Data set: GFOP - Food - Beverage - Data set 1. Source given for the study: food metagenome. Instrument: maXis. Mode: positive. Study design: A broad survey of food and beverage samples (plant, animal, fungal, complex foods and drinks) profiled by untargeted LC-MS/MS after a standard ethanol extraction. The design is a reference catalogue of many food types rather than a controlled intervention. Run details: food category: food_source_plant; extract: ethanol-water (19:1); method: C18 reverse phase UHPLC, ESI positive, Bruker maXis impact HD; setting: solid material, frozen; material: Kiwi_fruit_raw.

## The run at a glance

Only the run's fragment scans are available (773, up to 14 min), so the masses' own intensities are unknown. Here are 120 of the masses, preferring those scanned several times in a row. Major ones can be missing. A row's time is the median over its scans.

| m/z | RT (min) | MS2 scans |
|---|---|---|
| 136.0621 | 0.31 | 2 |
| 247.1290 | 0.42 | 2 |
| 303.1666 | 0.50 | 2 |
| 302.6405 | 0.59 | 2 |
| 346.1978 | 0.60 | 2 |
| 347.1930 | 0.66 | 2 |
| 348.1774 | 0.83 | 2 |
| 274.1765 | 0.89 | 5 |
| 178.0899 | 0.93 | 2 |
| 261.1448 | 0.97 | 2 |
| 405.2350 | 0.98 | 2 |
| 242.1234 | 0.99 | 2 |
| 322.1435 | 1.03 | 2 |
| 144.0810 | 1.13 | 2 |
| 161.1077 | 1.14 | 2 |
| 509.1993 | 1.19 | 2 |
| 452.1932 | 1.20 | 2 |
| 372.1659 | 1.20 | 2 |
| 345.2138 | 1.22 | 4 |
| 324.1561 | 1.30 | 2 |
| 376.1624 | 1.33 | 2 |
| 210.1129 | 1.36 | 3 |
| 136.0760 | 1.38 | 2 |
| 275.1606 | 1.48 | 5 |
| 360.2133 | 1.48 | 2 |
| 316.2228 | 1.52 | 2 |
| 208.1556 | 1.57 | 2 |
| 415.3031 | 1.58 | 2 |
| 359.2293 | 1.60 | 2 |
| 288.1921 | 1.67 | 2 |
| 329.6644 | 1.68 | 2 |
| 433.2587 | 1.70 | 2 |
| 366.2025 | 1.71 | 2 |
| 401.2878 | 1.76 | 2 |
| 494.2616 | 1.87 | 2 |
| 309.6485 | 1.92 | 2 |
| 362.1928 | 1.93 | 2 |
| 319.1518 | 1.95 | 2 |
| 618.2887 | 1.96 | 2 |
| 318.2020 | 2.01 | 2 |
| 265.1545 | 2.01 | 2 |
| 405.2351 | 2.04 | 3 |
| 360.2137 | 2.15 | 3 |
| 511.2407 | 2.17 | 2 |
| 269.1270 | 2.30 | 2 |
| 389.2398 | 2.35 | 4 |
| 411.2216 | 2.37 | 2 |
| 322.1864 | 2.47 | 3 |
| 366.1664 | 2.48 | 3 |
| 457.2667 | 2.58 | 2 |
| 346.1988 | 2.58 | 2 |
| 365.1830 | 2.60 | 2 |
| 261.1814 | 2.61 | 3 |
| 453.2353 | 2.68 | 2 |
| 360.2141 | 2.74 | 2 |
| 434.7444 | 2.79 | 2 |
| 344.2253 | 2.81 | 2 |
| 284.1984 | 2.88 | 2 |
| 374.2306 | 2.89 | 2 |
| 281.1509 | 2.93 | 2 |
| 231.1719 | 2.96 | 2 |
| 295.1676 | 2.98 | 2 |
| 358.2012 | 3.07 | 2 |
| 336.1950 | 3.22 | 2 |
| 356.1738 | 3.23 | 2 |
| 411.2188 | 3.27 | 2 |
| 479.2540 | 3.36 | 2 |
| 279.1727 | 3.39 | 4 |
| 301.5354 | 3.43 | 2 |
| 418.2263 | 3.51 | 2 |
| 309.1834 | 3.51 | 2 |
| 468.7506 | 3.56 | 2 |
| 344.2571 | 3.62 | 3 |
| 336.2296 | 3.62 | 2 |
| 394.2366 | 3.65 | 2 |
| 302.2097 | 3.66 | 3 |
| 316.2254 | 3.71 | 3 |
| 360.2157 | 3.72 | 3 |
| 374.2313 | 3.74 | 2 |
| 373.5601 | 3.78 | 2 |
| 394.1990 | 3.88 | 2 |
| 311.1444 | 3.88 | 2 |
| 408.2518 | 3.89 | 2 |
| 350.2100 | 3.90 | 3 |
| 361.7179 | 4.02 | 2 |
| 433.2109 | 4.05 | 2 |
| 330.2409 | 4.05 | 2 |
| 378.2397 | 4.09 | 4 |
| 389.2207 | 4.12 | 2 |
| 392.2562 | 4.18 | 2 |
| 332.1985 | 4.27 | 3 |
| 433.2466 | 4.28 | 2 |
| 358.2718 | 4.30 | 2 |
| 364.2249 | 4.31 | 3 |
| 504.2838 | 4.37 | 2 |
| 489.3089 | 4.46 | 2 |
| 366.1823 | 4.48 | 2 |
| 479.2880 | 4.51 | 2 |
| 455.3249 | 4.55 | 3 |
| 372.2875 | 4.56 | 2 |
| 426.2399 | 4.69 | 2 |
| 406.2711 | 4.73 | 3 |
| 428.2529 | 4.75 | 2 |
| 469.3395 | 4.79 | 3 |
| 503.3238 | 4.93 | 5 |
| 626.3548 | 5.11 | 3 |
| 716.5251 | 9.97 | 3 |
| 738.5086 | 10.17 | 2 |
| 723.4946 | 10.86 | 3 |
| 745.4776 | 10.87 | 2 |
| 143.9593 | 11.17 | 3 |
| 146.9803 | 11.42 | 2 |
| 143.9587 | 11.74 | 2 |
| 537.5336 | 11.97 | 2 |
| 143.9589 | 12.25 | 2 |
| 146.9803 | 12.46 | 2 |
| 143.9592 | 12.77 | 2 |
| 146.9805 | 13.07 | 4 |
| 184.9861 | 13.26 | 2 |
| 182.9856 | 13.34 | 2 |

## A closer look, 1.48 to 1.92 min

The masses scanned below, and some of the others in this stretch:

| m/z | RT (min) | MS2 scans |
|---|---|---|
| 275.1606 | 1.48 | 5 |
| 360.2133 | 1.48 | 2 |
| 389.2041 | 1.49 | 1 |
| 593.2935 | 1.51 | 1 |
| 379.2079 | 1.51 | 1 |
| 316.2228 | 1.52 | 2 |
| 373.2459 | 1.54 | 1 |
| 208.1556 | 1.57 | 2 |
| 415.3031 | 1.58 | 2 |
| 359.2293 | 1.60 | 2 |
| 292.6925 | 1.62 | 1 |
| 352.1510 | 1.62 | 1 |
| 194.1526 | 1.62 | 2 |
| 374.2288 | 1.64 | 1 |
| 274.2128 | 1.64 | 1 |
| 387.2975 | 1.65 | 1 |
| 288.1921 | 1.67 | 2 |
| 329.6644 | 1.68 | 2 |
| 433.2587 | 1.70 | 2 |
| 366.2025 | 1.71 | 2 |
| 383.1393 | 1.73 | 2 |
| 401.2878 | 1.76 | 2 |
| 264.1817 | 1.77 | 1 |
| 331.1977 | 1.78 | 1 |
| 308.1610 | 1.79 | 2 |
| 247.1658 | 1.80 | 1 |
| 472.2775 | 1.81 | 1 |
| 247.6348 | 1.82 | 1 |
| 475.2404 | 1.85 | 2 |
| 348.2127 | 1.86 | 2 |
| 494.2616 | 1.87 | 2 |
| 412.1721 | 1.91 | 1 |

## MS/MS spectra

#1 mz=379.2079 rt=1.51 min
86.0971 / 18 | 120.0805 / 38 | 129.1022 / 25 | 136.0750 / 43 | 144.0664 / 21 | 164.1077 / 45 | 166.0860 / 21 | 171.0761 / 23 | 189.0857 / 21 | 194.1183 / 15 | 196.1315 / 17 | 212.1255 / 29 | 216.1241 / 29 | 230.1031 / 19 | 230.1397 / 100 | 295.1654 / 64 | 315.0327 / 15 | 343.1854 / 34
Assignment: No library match. No confident formula. Small ions: 144.0664 C6H10NO3+, 86.0971 C5H12N+.

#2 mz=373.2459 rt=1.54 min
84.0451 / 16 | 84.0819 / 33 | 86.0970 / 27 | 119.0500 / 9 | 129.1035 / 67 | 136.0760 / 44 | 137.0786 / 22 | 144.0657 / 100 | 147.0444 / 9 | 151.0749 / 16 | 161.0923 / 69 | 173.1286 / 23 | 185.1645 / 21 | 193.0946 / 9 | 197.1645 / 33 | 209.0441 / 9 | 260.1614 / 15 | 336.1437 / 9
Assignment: Likely formula C17H32N4O5 ([M+H]+, ion C17H33N4O5+).
Candidates for C17H32N4O5 [M+H]+, with the chance of each: CC(C)CC(N)C(=O)NC(C(=O)NC(CCCC(N)=O)C(=O)O)C(C)C (in silico) (8%) | CC(=O)NC(C(=O)NC(C(=O)NC(CC(C)C)C(N)=O)C(C)C)C(C)O (3%) | none of these (89%)
Peak formulas, by exact mass: 84.0451 C4H6NO+ | 84.0819 C5H10N+ | 86.0970 C5H12N+ | 119.0500 C8H7O+ | 144.0657 C6H10NO3+ | 147.0444 C9H7O2+ | 161.0923 C6H13N2O3+ | 173.1286 C8H17N2O2+ | 185.1645 C10H21N2O+ loss of C7H12N2O4 | 193.0946 C5H13N4O4+ loss of C12H20O | 197.1645 C11H21N2O+ loss of C6H12N2O4 | 260.1614 C11H22N3O4+ loss of C6H11NO

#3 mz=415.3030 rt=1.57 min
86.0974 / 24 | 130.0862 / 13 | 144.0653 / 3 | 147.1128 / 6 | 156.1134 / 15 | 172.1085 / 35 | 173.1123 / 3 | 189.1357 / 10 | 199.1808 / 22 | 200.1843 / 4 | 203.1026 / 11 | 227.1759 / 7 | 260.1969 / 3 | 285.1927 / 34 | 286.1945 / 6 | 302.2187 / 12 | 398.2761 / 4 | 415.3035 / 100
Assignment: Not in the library, but it fragments like IIR (CCC(C)C(N)C(=O)NC(C(=O)NC(CCCN=C(N)N)C(=O)O)C(C)CC) offset by +14.0157 = +CH2. Ion C19H39N6O4+, neutral C19H38N6O4. The link is tentative.
Peak formulas, by exact mass: 86.0974 C5H12N+ | 130.0862 C6H12NO2+ | 147.1128 C6H15N2O2+ | 156.1134 C7H14N3O+ | 172.1085 C7H14N3O2+ | 189.1357 C7H17N4O2+ | 199.1808 C11H23N2O+ | 227.1759 C12H23N2O2+ loss of C7H16N4O2 | 285.1927 C13H25N4O3+ loss of C6H14N2O | 302.2187 C13H28N5O3+ loss of C6H11NO | 398.2761 C19H36N5O4+ loss of NH3 | 415.3035 precursor

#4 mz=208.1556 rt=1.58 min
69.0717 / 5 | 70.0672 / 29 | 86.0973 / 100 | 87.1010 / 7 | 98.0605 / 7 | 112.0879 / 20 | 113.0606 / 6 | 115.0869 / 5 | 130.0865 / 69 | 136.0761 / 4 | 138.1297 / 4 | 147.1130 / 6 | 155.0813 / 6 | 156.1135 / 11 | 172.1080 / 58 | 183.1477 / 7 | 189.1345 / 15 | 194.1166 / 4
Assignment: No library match. No confident formula. Small ions: 86.0973 C5H12N+.

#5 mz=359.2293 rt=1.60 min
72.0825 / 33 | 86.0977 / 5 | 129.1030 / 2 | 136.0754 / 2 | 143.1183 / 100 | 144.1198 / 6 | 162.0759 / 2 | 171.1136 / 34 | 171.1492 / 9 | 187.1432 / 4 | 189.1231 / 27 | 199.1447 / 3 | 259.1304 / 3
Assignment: Likely formula C16H30N4O5 ([M+H]+, ion C16H31N4O5+).
Peak formulas, by exact mass: 86.0977 C5H12N+ | 143.1183 C7H15N2O+ | 171.1136 C8H15N2O2+ loss of C8H16N2O3 | 171.1492 C9H19N2O+ loss of C7H12N2O4 | 189.1231 C8H17N2O3+ loss of C8H14N2O2

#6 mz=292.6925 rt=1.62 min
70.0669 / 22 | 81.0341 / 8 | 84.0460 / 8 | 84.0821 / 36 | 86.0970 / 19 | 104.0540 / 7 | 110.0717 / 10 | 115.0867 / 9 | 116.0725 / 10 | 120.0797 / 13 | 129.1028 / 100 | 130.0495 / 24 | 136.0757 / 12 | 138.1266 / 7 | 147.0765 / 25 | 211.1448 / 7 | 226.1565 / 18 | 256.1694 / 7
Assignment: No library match. No confident formula. Small ions: 86.0970 C5H12N+, 81.0341 C5H5O+.

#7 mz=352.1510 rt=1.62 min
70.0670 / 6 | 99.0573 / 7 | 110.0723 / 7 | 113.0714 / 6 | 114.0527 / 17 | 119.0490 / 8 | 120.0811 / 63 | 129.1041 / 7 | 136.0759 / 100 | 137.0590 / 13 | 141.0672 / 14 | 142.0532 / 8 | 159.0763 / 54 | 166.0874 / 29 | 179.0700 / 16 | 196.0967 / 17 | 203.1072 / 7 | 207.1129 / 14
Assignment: Likely formula C16H21N3O6 ([M+H]+, ion C16H22N3O6+).
Candidates for C16H21N3O6 [M+H]+, with the chance of each: Asp-Ala-Phe, CC(NC(=O)C(N)CC(=O)O)C(=O)NC(Cc1ccccc1)C(=O)O (19%) | Ala-Asp-Phe, CC(N)C(=O)NC(CC(=O)O)C(=O)NC(Cc1ccccc1)C(=O)O (11%) | Gly-Glu-Phe, NCC(=O)NC(CCC(=O)O)C(=O)NC(Cc1ccccc1)C(=O)O (7%) | none of these (63%)
Peak formulas, by exact mass: 110.0723 C5H8N3+ | 113.0714 C5H9N2O+ | 119.0490 C8H7O+ | 137.0590 C6H7N3O+• | 141.0672 C6H9N2O2+ | 159.0763 C6H11N2O3+ loss of C10H11NO3 | 166.0874 C9H12NO2+ loss of C7H10N2O4 | 179.0700 C10H11O3+ loss of C6H11N3O3 | 196.0967 C10H14NO3+ loss of C6H8N2O3 | 203.1072 C13H15O2+ loss of C3H7N3O4 | 207.1129 C11H15N2O2+ loss of C5H7NO4

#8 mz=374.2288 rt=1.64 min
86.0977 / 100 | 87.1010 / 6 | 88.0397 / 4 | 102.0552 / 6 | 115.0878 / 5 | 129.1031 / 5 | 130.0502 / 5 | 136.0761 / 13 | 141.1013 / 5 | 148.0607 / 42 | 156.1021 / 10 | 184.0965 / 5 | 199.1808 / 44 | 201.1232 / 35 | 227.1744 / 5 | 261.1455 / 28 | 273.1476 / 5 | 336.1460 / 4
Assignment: Likely formula C17H31N3O6 ([M+H]+, ion C17H32N3O6+).
Candidates for C17H31N3O6 [M+H]+, with the chance of each: Leu-Leu-Glu, CC(C)CC(N)C(=O)NC(CC(C)C)C(=O)NC(CCC(=O)O)C(=O)O (9%) | Ile-Ile-Glu, CCC(C)C(N)C(=O)NC(C(=O)NC(CCC(=O)O)C(=O)O)C(C)CC (5%) | Leu-Ile-Glu, CCC(C)C(NC(=O)C(N)CC(C)C)C(=O)NC(CCC(=O)O)C(=O)O (4%) | Ile-Leu-Glu, CCC(C)C(N)C(=O)NC(CC(C)C)C(=O)NC(CCC(=O)O)C(=O)O (4%) | none of these (78%)
Peak formulas, by exact mass: 86.0977 C5H12N+ | 88.0397 C3H6NO2+ | 102.0552 C4H8NO2+ | 115.0878 C5H11N2O+ | 130.0502 C5H8NO3+ | 148.0607 C5H10NO4+ | 156.1021 C8H14NO2+ | 184.0965 C9H14NO3+ loss of C8H18N2O3 | 199.1808 C11H23N2O+ loss of C6H9NO5 | 201.1232 C9H17N2O3+ loss of C8H15NO3 | 261.1455 C11H21N2O5+ loss of C6H11NO

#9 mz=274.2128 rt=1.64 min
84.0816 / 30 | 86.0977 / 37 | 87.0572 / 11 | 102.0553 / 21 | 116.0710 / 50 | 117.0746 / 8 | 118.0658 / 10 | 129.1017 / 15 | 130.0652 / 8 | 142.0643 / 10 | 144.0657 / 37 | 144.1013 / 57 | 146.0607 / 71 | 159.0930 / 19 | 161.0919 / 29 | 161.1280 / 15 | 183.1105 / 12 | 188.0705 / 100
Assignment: Ion formula probably C13H28N3O3+. This spectrum alone may not be enough to confirm it.
Candidates for C13H27N3O3 [M+H]+, with the chance of each: CC(C)C(NC(=O)C(N)CCCCN(C)C)C(=O)O (in silico) (11%) | none of these (89%)
Peak formulas, by exact mass: 84.0816 C5H10N+ loss of C8H18N2O3 | 86.0977 C5H12N+ loss of C8H16N2O3 | 102.0553 C4H8NO2+ loss of C9H20N2O | 116.0710 C5H10NO2+ loss of C8H18N2O | 118.0658 C8H8N+ | 130.0652 C9H8N+ | 144.0657 C6H10NO3+ loss of C7H18N2 | 146.0607 C9H8NO+ | 161.0919 C6H13N2O3+ loss of C7H15N

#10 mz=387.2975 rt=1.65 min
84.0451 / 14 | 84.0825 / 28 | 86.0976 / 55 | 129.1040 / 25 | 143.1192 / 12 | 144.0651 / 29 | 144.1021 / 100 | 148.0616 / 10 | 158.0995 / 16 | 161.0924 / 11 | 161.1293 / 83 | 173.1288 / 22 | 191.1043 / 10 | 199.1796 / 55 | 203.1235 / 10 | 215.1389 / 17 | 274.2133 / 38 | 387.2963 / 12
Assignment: Likely formula C19H38N4O4 ([M+H]+, ion C19H39N4O4+).
Peak formulas, by exact mass: 84.0451 C4H6NO+ | 86.0976 C5H12N+ | 143.1192 C7H15N2O+ | 144.1021 C7H14NO2+ | 148.0616 C5H10NO4+ | 161.0924 C6H13N2O3+ | 161.1293 C7H17N2O2+ | 173.1288 C8H17N2O2+ | 191.1043 C7H15N2O4+ loss of C12H24N2 | 215.1389 C10H19N2O3+ loss of C9H20N2O | 274.2133 C13H28N3O3+ loss of C6H11NO | 387.2963 precursor

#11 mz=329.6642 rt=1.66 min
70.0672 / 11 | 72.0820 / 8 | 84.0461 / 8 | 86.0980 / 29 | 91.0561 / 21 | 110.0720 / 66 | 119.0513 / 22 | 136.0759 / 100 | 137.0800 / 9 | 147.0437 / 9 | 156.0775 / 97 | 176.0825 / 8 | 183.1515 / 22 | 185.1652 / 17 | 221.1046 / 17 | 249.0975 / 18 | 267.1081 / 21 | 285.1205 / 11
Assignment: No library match. No confident formula. Small ions: 72.0820 C4H10N+.

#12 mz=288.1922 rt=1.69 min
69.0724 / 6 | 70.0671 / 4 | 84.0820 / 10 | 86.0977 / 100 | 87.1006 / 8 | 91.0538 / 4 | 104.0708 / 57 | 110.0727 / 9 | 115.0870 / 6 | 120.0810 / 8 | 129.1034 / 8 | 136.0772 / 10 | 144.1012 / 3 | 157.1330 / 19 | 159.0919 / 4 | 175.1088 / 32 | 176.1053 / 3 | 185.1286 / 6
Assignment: Likely formula C13H25N3O4 ([M+H]+, ion C13H26N3O4+).
Peak formulas, by exact mass: 84.0820 C5H10N+ | 86.0977 C5H12N+ | 104.0708 C4H10NO2+ loss of C9H16N2O2 | 115.0870 C5H11N2O+ loss of C8H15NO3 | 159.0919 C10H11N2+ | 175.1088 C7H15N2O3+ loss of C6H11NO | 185.1286 C9H17N2O2+ loss of C4H9NO2

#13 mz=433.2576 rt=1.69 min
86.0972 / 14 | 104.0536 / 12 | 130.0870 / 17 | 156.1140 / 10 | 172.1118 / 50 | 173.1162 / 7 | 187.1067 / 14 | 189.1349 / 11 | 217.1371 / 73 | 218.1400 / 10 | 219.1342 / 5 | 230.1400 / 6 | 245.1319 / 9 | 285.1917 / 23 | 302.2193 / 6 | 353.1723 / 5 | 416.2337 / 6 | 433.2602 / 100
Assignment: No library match. No confident formula. Small ions: 130.0870 C6H12NO2+, 86.0972 C5H12N+.

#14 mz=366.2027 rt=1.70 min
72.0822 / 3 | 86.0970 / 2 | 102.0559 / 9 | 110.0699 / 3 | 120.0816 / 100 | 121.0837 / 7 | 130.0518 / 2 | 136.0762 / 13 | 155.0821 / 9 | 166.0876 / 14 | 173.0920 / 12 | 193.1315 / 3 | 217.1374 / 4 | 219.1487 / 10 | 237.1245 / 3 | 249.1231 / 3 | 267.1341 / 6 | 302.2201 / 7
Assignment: Likely formula C18H27N3O5 ([M+H]+, ion C18H28N3O5+).
Peak formulas, by exact mass: 102.0559 C4H8NO2+ | 155.0821 C7H11N2O2+ | 166.0876 C9H12NO2+ | 173.0920 C7H13N2O3+ loss of C11H15NO2 | 219.1487 C13H19N2O+ loss of C5H9NO4 | 267.1341 C13H19N2O4+ loss of C5H9NO

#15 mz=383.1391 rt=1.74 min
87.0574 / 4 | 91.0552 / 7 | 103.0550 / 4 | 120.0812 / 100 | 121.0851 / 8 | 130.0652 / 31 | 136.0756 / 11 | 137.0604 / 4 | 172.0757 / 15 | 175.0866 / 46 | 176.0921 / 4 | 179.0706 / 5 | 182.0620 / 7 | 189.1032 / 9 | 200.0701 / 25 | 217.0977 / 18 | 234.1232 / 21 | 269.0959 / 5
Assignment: [M+H]+ of C16H22N4O5S; a weak lead is Asn-Phe-Cys, NC(=O)CC(N)C(=O)NC(Cc1ccccc1)C(=O)NC(CS)C(=O)O or something close to it.
Peak formulas, by exact mass: 91.0552 C7H7+ | 130.0652 C9H8N+ | 137.0604 C8H9O2+ | 172.0757 C11H10NO+ | 175.0866 C10H11N2O+ | 179.0706 C10H11O3+ | 189.1032 C11H13N2O+ loss of C5H10N2O4S | 217.0977 C12H13N2O2+ loss of C4H10N2O3S | 234.1232 C12H16N3O2+ loss of C4H7NO3S | 269.0959 C12H17N2O3S+ loss of C4H6N2O2

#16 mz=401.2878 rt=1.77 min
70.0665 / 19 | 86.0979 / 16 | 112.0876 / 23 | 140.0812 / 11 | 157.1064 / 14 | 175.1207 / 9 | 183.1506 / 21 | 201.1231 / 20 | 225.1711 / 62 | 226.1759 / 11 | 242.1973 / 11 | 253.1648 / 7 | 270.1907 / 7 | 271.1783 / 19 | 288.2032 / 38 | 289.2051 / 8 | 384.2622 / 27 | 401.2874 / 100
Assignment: [M+H]+ of C18H36N6O4; a weak lead is Arg-Ile-Ile, CCC(C)C(NC(=O)C(NC(=O)C(N)CCCN=C(N)N)C(C)CC)C(=O)O or something close to it.
Candidates for C18H36N6O4 [M+H]+, with the chance of each: Arg-Ile-Ile, CCC(C)C(NC(=O)C(NC(=O)C(N)CCCN=C(N)N)C(C)CC)C(=O)O (11%) | none of these (89%)
Peak formulas, by exact mass: 112.0876 C5H10N3+ | 183.1506 C10H19N2O+ | 201.1231 C9H17N2O3+ | 225.1711 C11H21N4O+ loss of C7H16N2O3 | 242.1973 C11H24N5O+ loss of C7H13NO3 | 271.1783 C12H23N4O3+ loss of C6H14N2O | 288.2032 C12H26N5O3+ loss of C6H11NO | 384.2622 C18H34N5O4+ loss of NH3 | 401.2874 precursor

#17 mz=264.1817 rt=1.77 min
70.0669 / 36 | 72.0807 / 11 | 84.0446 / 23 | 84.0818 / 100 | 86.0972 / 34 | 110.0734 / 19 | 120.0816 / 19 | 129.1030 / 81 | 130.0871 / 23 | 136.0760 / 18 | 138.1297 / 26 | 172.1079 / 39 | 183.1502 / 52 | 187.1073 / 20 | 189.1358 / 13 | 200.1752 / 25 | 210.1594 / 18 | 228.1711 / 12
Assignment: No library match. No confident formula. Small ions: 130.0871 C6H12NO2+, 86.0972 C5H12N+, 84.0818 C5H10N+, 72.0807 C4H10N+.

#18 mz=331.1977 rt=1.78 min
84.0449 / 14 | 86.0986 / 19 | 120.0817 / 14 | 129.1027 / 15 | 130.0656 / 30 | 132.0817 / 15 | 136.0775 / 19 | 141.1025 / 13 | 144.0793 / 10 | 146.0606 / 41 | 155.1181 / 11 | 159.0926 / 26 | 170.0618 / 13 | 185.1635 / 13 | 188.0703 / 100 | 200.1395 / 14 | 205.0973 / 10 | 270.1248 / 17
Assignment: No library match. No confident formula. Small ions: 132.0817 C9H10N+, 130.0656 C9H8N+, 84.0449 C4H6NO+.

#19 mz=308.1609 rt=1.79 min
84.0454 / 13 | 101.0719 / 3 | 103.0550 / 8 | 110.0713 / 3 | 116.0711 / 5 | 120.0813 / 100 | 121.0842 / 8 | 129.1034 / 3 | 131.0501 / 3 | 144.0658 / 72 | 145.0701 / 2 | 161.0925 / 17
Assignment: Likely formula C15H21N3O4 ([M+H]+, ion C15H22N3O4+). Class: Carboxylic acids and derivatives.
Candidates for C15H21N3O4 [M+H]+, with the chance of each: COC(=O)C(CCC(N)=O)NC(=O)C(N)Cc1ccccc1 (in silico) (12%) | NC(=O)CCCC(NC(=O)C(N)Cc1ccccc1)C(=O)O (in silico) (7%) | none of these (81%)
Peak formulas, by exact mass: 84.0454 C4H6NO+ | 103.0550 C8H7+ | 116.0711 C5H10NO2+ loss of C10H12N2O2 | 144.0658 C6H10NO3+ loss of C9H12N2O | 161.0925 C6H13N2O3+ loss of C9H9NO

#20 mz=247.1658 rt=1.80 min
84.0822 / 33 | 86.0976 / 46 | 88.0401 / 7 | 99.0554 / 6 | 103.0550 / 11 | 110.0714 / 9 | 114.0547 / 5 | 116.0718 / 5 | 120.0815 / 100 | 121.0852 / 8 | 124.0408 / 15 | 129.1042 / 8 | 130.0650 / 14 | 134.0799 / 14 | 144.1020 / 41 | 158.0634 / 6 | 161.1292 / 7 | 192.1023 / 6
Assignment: Ion formula probably C11H23N2O4+. Class: Carboxylic acids and derivatives.
Peak formulas, by exact mass: 86.0976 C5H12N+ loss of C6H11NO4 | 88.0401 C3H6NO2+ loss of C8H17NO2 | 99.0554 C4H7N2O+ loss of C7H16O3 | 103.0550 C8H7+ | 114.0547 C5H8NO2+ loss of C6H15NO2 | 116.0718 C5H10NO2+ loss of C6H13NO2 | 130.0650 C9H8N+ | 144.1020 C7H14NO2+ loss of C4H9NO2 | 161.1292 C7H17N2O2+ loss of C4H6O2

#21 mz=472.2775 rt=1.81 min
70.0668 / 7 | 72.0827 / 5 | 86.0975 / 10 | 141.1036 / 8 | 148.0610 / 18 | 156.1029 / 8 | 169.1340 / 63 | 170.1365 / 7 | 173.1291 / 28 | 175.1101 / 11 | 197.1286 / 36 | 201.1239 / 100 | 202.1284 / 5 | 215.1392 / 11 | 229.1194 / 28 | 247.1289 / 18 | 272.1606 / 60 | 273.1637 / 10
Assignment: Likely formula C21H37N5O7 ([M+H]+, ion C21H38N5O7+).
Candidates for C21H37N5O7 [M+H]+, with the chance of each: CC(C)CC(NC(=O)C(N)CO)C(=O)N1CCCC1C(=O)NC(C(=O)NCC(=O)O)C(C)C (in silico) (9%) | CCC(C)C(NC(=O)C(N)CO)C(=O)N1CCCC1C(=O)NC(C(=O)NCC(=O)O)C(C)C (in silico) (4%) | none of these (87%)
Peak formulas, by exact mass: 86.0975 C5H12N+ | 141.1036 C7H13N2O+ | 148.0610 C5H10NO4+ | 156.1029 C8H14NO2+ | 169.1340 C9H17N2O+ | 173.1291 C8H17N2O2+ | 175.1101 C10H13N3+• | 197.1286 C10H17N2O2+ | 201.1239 C9H17N2O3+ | 215.1392 C10H19N2O3+ | 229.1194 C10H17N2O4+ | 247.1289 C10H19N2O5+ | 272.1606 C12H22N3O4+

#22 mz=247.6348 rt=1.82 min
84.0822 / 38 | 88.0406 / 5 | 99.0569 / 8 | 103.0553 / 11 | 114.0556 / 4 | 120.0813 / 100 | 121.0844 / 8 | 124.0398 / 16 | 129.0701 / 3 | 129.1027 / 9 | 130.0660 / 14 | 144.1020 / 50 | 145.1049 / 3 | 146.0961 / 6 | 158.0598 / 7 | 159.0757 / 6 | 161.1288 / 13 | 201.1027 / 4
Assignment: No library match. No confident formula.

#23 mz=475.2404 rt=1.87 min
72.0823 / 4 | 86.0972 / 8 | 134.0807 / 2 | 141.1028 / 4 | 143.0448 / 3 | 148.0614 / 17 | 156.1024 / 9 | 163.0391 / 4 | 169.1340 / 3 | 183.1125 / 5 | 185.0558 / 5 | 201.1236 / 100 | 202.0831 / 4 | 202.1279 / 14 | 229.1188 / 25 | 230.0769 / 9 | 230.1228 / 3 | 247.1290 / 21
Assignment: The ion is C20H35N4O9+. Class: Polypeptides. This scan alone may not settle the call.
Peak formulas, by exact mass: 86.0972 C5H12N+ | 141.1028 C7H13N2O+ | 148.0614 C5H10NO4+ | 156.1024 C8H14NO2+ | 163.0391 C9H7O3+ | 183.1125 C9H15N2O2+ | 185.0558 C7H9N2O4+ | 201.1236 C9H17N2O3+ | 202.0831 C7H12N3O4+ | 229.1188 C10H17N2O4+ | 230.0769 C8H12N3O5+ | 247.1290 C10H19N2O5+

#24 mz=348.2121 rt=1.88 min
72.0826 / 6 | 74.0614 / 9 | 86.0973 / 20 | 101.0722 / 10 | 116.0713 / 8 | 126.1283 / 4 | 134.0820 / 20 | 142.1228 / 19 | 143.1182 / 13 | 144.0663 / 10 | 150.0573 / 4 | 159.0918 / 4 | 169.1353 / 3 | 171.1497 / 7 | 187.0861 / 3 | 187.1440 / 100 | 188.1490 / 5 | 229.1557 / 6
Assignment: Likely formula C15H29N3O6 ([M+H]+, ion C15H30N3O6+).
Peak formulas, by exact mass: 86.0973 C5H12N+ | 101.0722 C4H9N2O+ | 116.0713 C5H10NO2+ | 134.0820 C5H12NO3+ | 142.1228 C8H16NO+ | 143.1182 C7H15N2O+ | 144.0663 C6H10NO3+ | 171.1497 C9H19N2O+ loss of C6H11NO5 | 187.1440 C9H19N2O2+ loss of C6H11NO4 | 229.1557 C11H21N2O3+ loss of C4H9NO3

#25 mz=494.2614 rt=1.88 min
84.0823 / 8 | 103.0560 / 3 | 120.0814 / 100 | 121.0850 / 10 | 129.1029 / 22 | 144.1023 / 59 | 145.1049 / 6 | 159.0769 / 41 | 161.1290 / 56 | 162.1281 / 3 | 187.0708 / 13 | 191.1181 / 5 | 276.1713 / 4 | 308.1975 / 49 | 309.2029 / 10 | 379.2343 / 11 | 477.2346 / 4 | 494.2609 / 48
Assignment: Comes out with scan 21, and the two masses fit one molecule, C21H37N5O7, as [M+H]+ there and [M+Na]+ here. Going by this scan only: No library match. Tentative formulas, best first: C23H36N5O7+ 0.15. Small ions: 159.0769 C6H11N2O3+.

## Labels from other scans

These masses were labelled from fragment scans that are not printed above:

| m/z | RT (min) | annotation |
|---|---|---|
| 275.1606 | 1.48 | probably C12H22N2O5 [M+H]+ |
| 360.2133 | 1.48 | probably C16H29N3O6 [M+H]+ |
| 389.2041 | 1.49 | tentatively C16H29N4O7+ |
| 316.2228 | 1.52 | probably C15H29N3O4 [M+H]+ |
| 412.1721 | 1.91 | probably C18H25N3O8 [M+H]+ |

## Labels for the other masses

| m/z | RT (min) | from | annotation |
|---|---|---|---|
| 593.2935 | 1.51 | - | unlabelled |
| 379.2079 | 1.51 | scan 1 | unlabelled |
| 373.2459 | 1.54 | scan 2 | probably C17H32N4O5 [M+H]+ |
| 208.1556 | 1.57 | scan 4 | unlabelled |
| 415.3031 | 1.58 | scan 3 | C19H39N6O4+ |
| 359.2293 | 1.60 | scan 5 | probably C16H30N4O5 [M+H]+ |
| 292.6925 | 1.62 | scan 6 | unlabelled |
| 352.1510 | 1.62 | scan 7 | probably C16H21N3O6 [M+H]+ |
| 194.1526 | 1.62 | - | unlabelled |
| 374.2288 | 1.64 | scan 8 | probably C17H31N3O6 [M+H]+ |
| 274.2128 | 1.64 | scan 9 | tentatively C13H28N3O3+ |
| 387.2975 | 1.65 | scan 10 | probably C19H38N4O4 [M+H]+ |
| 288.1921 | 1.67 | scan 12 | probably C13H25N3O4 [M+H]+ |
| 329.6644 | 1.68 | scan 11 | unlabelled |
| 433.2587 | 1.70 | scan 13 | unlabelled |
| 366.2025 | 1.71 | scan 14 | probably C18H27N3O5 [M+H]+ |
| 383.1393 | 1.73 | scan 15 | tentatively Asn-Phe-Cys or an isomer, C16H22N4O5S [M+H]+ |
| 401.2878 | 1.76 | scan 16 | tentatively Arg-Ile-Ile or an isomer, C18H36N6O4 [M+H]+ |
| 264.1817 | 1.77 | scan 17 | unlabelled |
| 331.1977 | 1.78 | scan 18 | unlabelled |
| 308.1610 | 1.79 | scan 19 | probably C15H21N3O4 [M+H]+ |
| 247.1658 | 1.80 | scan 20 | tentatively C11H23N2O4+ |
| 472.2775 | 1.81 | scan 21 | probably C21H37N5O7 [M+H]+ |
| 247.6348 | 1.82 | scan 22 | unlabelled |
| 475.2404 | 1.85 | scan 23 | probably C20H35N4O9+ |
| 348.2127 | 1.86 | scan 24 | probably C15H29N3O6 [M+H]+ |
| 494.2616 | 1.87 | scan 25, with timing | probably [M+Na]+ of the molecule that gives 472.2775 (C21H37N5O7) |

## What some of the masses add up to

- At 1.81 min, 2 masses probably come from one molecule, C21H37N5O7: 472.2775 [M+H]+ and 494.2616 [M+Na]+.